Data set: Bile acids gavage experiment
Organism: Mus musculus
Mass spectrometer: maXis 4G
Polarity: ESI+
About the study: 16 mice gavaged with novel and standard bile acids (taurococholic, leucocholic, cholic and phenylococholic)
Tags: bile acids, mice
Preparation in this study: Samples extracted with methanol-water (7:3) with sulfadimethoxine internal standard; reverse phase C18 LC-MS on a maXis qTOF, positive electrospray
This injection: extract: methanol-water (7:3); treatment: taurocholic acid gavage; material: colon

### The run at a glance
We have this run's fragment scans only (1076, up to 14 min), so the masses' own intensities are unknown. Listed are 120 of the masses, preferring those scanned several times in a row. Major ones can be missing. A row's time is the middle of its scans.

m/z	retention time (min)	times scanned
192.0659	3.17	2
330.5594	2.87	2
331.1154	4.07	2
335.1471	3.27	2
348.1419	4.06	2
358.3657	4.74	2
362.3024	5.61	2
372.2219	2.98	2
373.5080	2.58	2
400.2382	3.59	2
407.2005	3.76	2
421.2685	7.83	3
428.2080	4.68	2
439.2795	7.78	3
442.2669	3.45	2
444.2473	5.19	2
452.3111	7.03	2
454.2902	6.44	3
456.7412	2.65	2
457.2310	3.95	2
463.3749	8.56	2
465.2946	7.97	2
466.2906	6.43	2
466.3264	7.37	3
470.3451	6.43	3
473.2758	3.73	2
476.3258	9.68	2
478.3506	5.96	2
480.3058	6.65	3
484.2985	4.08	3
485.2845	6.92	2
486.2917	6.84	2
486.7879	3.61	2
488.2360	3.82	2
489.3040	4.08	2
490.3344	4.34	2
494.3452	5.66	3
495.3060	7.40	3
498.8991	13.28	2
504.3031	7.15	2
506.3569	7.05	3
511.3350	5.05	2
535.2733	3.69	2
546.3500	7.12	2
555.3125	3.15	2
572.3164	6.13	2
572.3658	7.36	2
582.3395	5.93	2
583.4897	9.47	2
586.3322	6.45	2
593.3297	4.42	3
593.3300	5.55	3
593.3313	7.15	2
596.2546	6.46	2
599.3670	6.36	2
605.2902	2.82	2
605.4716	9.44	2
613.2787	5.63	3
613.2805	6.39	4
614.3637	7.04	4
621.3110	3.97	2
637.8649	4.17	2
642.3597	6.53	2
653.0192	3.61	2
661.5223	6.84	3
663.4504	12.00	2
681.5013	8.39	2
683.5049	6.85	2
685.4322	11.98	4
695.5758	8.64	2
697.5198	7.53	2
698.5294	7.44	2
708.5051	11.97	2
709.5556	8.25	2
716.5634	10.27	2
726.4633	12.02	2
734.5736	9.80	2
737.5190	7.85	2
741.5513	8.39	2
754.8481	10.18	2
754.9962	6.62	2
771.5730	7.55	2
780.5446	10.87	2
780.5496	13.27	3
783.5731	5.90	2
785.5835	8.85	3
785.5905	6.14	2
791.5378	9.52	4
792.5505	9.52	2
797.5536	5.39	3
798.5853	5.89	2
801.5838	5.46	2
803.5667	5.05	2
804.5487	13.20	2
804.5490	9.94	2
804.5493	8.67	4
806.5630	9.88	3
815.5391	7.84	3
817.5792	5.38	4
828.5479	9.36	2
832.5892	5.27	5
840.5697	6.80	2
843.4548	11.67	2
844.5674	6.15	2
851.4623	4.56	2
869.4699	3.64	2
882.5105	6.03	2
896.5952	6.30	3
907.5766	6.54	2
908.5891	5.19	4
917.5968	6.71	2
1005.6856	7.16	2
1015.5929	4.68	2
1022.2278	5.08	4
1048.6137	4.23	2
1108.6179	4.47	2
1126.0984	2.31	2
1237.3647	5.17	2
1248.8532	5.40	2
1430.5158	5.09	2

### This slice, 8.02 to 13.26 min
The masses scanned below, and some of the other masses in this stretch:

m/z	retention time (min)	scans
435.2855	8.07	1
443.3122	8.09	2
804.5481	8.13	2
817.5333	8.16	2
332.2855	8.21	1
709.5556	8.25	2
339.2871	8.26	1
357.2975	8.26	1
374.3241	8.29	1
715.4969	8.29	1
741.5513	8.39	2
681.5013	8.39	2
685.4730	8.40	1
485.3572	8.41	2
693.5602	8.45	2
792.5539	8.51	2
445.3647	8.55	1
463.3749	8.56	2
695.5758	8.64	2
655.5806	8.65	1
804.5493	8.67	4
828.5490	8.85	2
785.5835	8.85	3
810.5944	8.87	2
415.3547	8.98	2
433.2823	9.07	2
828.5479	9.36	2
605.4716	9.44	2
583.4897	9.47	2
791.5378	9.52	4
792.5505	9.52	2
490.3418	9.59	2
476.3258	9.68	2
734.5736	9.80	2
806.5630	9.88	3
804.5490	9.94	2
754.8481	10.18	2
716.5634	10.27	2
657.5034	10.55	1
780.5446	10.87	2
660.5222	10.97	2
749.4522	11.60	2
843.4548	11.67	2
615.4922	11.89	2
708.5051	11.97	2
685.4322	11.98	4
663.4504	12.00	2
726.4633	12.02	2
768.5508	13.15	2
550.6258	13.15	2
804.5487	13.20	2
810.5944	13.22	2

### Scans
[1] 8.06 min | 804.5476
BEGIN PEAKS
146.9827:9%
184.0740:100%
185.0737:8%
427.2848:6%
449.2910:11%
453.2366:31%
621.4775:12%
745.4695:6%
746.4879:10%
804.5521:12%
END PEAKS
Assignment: Ion C46H79NO8P+, likely [M+H]+ of C46H78NO8P; structure open. Confidence 0.84. Likely class: Glycerophospholipids.
Annotated peaks: 804.5521 C46H79NO8P+ (precursor); 184.0740 C5H15NO4P+

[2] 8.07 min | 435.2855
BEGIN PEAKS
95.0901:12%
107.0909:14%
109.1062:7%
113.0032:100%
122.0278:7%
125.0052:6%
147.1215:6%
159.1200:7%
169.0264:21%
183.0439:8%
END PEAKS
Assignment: Ion formula probably C22H44O6P+. This scan alone may not settle the call. Some main peaks are unassigned, so the spectrum may be mixed.

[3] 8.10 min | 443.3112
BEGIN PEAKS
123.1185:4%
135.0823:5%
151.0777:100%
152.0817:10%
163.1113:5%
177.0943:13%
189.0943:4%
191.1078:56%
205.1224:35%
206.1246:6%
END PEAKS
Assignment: Ion formula probably C28H43O4+. This scan alone may not settle the call. Some main peaks are unassigned, so the spectrum may be mixed.

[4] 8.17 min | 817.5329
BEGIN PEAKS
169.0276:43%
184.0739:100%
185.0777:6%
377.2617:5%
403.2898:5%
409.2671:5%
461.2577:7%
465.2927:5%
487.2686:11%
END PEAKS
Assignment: Tentatively the lipid PC 34:5;O3 (C42H74NO11P, [M+NH4]+). This scan alone may not settle the call. Confidence 0.57.
Annotated peaks: 184.0739 C5H15NO4P+

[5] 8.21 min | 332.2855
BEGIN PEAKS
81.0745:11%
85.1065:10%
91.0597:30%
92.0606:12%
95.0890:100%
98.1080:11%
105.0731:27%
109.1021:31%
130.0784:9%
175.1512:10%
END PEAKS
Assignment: Ion formula probably C19H39O4+. What was isolated is the M+1 isotope of that ion.

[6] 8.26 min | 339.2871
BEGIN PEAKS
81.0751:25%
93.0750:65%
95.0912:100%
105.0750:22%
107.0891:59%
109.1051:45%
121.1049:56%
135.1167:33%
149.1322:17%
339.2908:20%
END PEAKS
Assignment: Ion formula C21H39O3+; adduct and structure open. Another ion of the same compound would help confirm this. Some main peaks are unassigned, so the spectrum may be mixed.

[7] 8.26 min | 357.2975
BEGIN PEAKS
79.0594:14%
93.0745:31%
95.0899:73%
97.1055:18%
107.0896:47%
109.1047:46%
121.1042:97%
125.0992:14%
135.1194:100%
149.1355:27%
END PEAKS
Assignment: Ion formula C21H41O4+; adduct and structure open. Some main peaks are unassigned, so the spectrum may be mixed.

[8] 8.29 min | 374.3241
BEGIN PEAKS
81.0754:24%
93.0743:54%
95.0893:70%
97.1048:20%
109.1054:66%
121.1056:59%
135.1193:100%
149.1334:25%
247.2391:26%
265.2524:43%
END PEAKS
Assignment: Ion formula C21H44NO4+; adduct and structure open. Some main peaks are unassigned, so the spectrum may be mixed.

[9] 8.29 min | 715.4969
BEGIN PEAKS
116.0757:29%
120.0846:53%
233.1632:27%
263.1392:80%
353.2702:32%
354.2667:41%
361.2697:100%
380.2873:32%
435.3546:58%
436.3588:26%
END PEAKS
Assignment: Tentatively the lipid PC 30:4 (C38H68NO8P, [M+NH4]+). This scan alone may not settle the call. Confidence 0.68.
Annotated peaks: 361.2697 C18H37N2O5+; 354.2667 C20H36NO4+; 353.2702 C21H37O4+; 263.1392 C14H19N2O3+

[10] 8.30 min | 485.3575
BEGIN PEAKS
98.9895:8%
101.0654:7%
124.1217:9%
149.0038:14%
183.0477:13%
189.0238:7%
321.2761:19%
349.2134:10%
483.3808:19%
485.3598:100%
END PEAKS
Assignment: Ion formula C29H50NaO4+; adduct and structure open. Another ion of the same compound would help confirm this.

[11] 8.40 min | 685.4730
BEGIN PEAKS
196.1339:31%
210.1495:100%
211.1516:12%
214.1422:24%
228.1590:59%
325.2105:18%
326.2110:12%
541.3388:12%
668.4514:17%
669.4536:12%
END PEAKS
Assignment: Ion C35H65N4O9+, likely [M+NH4]+ of C35H61N3O9; structure open. Confidence 0.93. Likely class: Peptidomimetics.
Structure candidates for C35H61N3O9 [M+NH4]+, most likely first: 10% Enniatin A1, CCC(C)C1C(=O)OC(C(C)C)C(=O)N(C)C(C(C)CC)C(=O)OC(C(C)C)C(=O)N(C)C(C(C)C)C(=O)OC(C(C)C)C(=O)N1C; 3% CCC(C)C1C(=O)OC(C(C)C)C(=O)N(C)C(CC(C)C)C(=O)OC(C(C)C)C(=O)N(C)C(C(C)C)C(=O)OC(C(C)C)C(=O)N1C; 87% something else
Annotated peaks: 669.4536 C35H63N3O9+•; 668.4514 C35H62N3O9+ (loss of NH3); 541.3388 C29H49O9+; 228.1590 C12H22NO3+; 210.1495 C12H20NO2+; 196.1339 C11H18NO2+

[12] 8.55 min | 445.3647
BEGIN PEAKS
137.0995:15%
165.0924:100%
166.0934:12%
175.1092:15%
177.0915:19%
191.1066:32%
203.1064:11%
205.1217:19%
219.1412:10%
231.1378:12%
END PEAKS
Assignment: Ion formula C29H49O3+; adduct and structure open. Confidence 1.00. Likely class: Prenol lipids.
Annotated peaks: 231.1378 C15H19O2+; 205.1217 C13H17O2+; 203.1064 C13H15O2+; 191.1066 C12H15O2+; 177.0915 C11H13O2+; 165.0924 C10H13O2+

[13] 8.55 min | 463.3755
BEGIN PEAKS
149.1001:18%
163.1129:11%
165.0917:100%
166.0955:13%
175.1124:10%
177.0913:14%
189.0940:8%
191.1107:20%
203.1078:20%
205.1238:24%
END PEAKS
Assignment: Ion C29H51O4+, likely [M+H]+ of C29H50O4; structure open. Confidence 0.96. Likely class: Prenol lipids.
Structure candidates for C29H50O4 [M+H]+, most likely first: 22% Cc1c(C)c2c(c(C)c1O)CCC(C)(CCCC(C)CCCC(C)(O)CCCC(C)(C)O)O2; 5% Cc1c(C)c2c(c(C)c1O)CCC(C)(CCCC(C)CC(O)CC(C)CCCC(C)(C)O)O2; 4% CC1=C(C)C(=O)C(CCC(C)(O)CCCC(C)CCCC(C)CCCC(C)CO)=C(C)C1=O; 69% something else
Annotated peaks: 205.1238 C13H17O2+; 203.1078 C13H15O2+; 177.0913 C11H13O2+; 175.1124 C12H15O+; 165.0917 C10H13O2+; 163.1129 C11H15O+

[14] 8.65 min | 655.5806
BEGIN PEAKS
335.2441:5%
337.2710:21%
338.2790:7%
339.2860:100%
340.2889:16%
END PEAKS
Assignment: Ion formula C38H80NaO6+; adduct and structure open. Confidence 0.91.
Annotated peaks: 339.2860 C19H40NaO3+

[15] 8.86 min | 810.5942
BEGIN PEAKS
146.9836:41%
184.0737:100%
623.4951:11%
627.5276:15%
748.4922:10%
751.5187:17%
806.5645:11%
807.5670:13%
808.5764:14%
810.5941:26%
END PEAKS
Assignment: Ion formula C44H86NNaO8P+; adduct and structure open. Confidence 0.95. Likely class: Glycerophospholipids.
Annotated peaks: 810.5941 C44H86NNaO8P+ (precursor); 146.9836 C4H4O4P+

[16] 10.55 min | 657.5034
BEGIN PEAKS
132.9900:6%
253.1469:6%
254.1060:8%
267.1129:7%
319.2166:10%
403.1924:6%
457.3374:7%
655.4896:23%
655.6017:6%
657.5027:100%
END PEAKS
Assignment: No annotation.

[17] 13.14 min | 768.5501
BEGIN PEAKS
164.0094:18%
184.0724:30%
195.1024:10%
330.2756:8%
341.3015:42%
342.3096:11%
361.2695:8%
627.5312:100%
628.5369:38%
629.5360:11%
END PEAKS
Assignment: Ion formula C43H79NO8P+; adduct and structure open. Confidence 0.99. Likely class: Glycerophospholipids.
Annotated peaks: 195.1024 C11H15O3+

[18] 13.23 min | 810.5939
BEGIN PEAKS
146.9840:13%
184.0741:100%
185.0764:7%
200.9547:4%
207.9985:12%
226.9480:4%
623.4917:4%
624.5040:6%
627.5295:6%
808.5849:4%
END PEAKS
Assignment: Lipid PC 38:4 (C46H84NO8P, [M+H]+); chains and positions are not fixed. Confidence 0.93.
Annotated peaks: 184.0741 C5H15NO4P+; 146.9840 C4H4O4P+

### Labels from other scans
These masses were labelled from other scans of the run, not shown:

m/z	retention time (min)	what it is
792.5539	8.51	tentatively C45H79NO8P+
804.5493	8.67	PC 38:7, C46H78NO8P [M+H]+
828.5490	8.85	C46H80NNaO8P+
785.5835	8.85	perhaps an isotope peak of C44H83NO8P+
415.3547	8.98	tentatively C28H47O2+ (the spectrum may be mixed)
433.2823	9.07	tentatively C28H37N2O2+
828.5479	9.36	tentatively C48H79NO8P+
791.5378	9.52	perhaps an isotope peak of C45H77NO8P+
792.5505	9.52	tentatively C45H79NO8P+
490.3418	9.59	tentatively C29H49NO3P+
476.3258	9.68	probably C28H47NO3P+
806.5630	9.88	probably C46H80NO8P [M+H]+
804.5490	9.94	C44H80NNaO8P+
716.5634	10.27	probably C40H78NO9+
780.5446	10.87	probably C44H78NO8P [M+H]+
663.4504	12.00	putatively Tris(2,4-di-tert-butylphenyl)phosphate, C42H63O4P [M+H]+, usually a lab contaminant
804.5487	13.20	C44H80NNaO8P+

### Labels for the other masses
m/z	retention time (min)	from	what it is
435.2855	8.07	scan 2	tentatively C22H44O6P+ (the spectrum may be mixed)
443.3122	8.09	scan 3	tentatively C28H43O4+ (the spectrum may be mixed)
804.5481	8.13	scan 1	probably C46H78NO8P [M+H]+
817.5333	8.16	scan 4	tentatively PC 34:5;O3, C42H74NO11P [M+NH4]+
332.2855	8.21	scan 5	perhaps an isotope peak of C19H39O4+
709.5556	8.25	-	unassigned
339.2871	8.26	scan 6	probably C21H39O3+ (the spectrum may be mixed)
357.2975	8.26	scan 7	probably C21H41O4+ (the spectrum may be mixed)
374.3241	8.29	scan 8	probably C21H44NO4+ (the spectrum may be mixed)
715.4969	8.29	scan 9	tentatively PC 30:4, C38H68NO8P [M+NH4]+
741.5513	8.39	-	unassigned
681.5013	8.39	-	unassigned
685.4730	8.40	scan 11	probably C35H61N3O9 [M+NH4]+
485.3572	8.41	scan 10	probably C29H50NaO4+
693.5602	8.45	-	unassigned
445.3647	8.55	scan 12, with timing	probably [M+H-H2O]+ of the molecule that gives 463.3749 (C29H50O4)
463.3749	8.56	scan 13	probably C29H50O4 [M+H]+
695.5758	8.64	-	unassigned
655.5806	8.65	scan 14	C38H80NaO6+
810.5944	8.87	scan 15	C44H86NNaO8P+
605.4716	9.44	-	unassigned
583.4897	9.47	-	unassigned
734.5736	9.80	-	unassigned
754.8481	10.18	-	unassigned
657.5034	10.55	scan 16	unassigned
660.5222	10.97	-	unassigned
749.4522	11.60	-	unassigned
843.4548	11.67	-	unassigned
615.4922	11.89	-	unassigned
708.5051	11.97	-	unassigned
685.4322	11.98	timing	probably [M+Na]+ of the molecule that gives 663.4504 (putatively Tris(2,4-di-tert-butylphenyl)phosphate), usually a lab contaminant
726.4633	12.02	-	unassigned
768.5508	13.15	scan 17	C43H79NO8P+
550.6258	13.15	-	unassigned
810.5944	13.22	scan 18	PC 38:4, C46H84NO8P [M+H]+

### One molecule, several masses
- At 8.56 min, 2 masses probably come from one molecule, C29H50O4: 463.3749 [M+H]+ and 445.3647 [M+H-H2O]+.
- At 12.00 min, 2 masses probably come from one molecule, putatively Tris(2,4-di-tert-butylphenyl)phosphate (C42H63O4P), usually a lab contaminant: 663.4504 [M+H]+ and 685.4322 [M+Na]+.